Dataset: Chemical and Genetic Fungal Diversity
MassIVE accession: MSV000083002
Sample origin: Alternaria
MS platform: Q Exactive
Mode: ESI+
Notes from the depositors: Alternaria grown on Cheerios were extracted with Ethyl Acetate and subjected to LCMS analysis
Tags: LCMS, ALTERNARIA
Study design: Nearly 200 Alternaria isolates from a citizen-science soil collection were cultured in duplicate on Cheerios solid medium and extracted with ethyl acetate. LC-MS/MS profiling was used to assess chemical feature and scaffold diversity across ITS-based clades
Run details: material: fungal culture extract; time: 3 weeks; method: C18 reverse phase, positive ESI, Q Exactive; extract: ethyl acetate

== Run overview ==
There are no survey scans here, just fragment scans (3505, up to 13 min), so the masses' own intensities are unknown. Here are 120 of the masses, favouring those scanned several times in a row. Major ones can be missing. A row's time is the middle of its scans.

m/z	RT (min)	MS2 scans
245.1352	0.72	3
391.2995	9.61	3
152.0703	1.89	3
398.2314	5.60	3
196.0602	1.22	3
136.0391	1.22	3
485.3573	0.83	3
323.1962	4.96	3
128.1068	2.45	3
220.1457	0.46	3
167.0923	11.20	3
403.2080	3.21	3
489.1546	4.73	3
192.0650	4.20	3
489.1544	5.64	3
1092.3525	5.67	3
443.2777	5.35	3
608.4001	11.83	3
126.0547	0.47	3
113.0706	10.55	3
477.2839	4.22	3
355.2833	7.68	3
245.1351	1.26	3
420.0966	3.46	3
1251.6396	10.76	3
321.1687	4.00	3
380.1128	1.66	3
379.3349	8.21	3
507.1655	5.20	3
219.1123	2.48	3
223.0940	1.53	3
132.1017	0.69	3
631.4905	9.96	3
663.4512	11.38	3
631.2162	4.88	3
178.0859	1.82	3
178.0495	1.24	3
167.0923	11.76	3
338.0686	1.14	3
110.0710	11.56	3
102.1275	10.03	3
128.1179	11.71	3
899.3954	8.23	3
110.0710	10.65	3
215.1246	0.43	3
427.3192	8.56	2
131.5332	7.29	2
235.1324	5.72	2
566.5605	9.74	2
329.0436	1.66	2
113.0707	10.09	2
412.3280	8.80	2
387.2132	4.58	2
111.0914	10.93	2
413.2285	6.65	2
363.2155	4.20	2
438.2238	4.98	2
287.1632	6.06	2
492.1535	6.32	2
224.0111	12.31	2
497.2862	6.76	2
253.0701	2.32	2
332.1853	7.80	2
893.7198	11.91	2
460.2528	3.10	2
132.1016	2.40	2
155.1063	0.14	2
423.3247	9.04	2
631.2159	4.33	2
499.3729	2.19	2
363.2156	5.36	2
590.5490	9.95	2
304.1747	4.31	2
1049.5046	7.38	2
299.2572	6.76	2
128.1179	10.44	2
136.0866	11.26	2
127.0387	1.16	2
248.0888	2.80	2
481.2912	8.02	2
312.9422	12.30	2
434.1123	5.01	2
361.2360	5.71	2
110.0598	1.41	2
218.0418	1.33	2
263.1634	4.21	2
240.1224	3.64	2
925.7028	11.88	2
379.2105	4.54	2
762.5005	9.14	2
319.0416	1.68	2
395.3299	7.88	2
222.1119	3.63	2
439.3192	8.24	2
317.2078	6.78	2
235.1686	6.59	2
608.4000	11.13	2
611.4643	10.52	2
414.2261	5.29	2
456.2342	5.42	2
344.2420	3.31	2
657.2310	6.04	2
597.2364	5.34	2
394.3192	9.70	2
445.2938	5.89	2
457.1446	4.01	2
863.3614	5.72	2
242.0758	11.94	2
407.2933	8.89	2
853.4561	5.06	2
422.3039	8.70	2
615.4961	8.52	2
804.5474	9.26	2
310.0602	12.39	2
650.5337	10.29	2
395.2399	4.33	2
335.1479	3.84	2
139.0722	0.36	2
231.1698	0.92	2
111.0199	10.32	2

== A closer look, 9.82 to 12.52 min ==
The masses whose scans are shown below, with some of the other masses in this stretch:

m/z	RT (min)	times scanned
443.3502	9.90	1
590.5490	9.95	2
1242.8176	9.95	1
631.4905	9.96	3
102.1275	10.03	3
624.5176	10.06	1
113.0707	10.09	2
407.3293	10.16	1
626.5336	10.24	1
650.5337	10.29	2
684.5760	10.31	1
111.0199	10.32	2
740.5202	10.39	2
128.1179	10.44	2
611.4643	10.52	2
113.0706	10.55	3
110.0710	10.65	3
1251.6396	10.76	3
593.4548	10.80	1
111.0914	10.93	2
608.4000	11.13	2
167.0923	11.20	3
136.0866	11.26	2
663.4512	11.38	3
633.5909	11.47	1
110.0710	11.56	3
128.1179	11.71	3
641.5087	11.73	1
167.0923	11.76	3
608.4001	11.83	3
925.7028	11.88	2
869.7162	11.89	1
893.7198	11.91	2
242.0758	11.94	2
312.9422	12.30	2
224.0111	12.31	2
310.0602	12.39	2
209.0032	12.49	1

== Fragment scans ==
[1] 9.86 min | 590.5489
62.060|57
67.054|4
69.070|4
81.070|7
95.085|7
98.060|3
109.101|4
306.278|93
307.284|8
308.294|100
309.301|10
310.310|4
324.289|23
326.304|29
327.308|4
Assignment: Ion C38H72NO3+, likely [M+H]+ of C38H71NO3; structure open.

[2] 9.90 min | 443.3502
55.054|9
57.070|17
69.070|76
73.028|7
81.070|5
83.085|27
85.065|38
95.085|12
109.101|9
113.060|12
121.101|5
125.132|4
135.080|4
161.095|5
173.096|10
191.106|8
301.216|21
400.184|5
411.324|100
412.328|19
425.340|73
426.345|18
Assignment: Ion formula C29H47O3+; adduct and structure open. Likely class: Steroids and steroid derivatives.

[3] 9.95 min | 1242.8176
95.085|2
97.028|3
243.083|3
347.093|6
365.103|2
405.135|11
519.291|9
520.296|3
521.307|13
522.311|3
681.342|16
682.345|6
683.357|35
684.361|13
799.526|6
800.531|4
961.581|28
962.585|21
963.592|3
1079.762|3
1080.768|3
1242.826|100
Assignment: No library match. No formula scored well. Fragments with one fitting formula: 97.028 C5H5O2+, 95.085 C7H11+.

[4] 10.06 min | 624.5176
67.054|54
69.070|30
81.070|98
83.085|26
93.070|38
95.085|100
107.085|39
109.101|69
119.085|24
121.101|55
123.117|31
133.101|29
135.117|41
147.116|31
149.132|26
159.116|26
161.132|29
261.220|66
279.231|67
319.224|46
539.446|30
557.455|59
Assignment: Peaks explained: 109.101 C8H13+, 95.085 C7H11+, 81.070 C6H9+. Ion C37H70NO6+, likely [M+NH4]+ of C37H66O6; structure open.

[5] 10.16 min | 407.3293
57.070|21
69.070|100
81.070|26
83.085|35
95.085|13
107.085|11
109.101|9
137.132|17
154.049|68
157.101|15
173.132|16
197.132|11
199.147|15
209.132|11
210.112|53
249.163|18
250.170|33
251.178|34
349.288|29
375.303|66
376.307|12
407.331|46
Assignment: Ion formula C29H43O+; adduct and structure open. Likely class: Steroids and steroid derivatives.
Possible structures for C29H46O3 [M+H-2H2O]+ (probability): 22% COC1C=C2C(=CCC3(C)C2CCC3C(C)C=CC(C)C(C)C)C2(C)CCC(O)CC12O | 8% COC1C2=C3CCC(C(C)C=CC(C)C(C)C)C3(C)CCC2C2(C)CCC(O)CC23OC13 | 70% not listed

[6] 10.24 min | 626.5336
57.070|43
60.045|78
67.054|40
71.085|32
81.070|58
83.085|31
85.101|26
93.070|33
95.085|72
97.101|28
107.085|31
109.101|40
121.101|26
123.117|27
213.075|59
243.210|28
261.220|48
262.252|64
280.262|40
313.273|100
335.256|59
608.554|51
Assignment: Ion formula C37H72NO6+; adduct and structure open.

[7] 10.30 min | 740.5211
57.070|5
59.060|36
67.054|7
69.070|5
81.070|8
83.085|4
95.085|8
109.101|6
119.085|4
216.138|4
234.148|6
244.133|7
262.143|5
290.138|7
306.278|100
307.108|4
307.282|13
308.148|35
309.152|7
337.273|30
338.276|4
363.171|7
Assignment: [M+H]+ of C41H74NO8P: LNAPE 18:2/N-18:2, CCCCCC=CCC=CCCCCCCCC(=O)NCCOP(=O)(O)OCC(O)COC(=O)CCCCCCCC=CCC=CCCCCC, or an isomer much like it. Likely class: Glycerophospholipids.
Possible structures for C41H74NO8P [M+H]+ (probability): 35% LNAPE 18:2/N-18:2, CCCCCC=CCC=CCCCCCCCC(=O)NCCOP(=O)(O)OCC(O)COC(=O)CCCCCCCC=CCC=CCCCCC | 65% not listed

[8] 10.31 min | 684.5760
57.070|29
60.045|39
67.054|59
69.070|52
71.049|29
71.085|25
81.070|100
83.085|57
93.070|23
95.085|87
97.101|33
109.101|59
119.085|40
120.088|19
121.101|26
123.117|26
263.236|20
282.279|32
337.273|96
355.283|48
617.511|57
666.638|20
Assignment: Peaks explained: 337.273 C21H37O3+, 81.070 C6H9+. Ion formula C40H78NO7+; adduct and structure open.

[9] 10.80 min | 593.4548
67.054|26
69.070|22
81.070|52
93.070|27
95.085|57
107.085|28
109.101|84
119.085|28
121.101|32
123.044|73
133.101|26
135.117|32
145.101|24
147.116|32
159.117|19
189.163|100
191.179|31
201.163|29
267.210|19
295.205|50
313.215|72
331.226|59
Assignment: Best ion formula, uncertain: C39H61O4+.

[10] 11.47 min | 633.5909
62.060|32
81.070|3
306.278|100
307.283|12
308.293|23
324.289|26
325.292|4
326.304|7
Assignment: Best ion formula, uncertain: C40H77N2O3+. This ion alone may not settle the call.

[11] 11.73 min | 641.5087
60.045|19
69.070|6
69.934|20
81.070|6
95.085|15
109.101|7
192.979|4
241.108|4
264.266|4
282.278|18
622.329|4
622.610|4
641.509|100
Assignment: Best ion formula, uncertain: C39H70NaO5+. This ion alone may not settle the call.

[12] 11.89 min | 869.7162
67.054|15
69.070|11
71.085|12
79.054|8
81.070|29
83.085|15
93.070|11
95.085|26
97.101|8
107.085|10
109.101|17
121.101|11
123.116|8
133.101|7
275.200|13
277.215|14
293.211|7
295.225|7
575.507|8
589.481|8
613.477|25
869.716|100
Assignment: Best ion formula, uncertain: C53H98NaO7+.

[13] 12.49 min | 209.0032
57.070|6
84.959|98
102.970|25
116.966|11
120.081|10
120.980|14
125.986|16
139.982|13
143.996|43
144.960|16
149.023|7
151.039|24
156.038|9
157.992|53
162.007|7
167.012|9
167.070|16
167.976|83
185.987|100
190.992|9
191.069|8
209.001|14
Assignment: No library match. No formula scored well.

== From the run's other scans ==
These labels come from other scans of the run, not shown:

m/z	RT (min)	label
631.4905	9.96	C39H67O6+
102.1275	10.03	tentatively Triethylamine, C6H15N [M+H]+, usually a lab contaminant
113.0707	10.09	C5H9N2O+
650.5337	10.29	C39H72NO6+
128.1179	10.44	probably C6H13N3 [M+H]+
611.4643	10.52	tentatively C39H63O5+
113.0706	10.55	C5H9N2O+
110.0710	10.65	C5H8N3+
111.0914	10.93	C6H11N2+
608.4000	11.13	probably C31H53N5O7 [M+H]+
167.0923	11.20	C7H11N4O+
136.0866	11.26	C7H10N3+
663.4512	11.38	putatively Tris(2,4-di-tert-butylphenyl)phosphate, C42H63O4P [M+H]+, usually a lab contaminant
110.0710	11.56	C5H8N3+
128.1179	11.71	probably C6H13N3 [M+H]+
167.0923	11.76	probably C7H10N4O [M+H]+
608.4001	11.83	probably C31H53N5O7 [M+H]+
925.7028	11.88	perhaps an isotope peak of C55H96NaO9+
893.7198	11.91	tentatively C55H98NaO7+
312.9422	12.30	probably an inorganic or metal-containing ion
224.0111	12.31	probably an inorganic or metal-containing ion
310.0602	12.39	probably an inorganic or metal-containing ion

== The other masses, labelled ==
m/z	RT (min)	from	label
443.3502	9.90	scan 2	C29H47O3+
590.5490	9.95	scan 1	probably C38H71NO3 [M+H]+
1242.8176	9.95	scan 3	unassigned
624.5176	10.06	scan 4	probably C37H66O6 [M+NH4]+
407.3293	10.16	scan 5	C29H43O+
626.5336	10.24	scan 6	C37H72NO6+
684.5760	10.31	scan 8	C40H78NO7+
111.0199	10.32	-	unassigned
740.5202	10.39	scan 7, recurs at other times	LNAPE 18:2/N-18:2 or an isomer, C41H74NO8P [M+H]+ (perhaps background, or a peak's tail)
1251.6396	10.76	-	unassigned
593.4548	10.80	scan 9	tentatively C39H61O4+
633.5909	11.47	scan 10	tentatively C40H77N2O3+
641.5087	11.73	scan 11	tentatively C39H70NaO5+
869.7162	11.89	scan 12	tentatively C53H98NaO7+
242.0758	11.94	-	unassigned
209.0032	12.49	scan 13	unassigned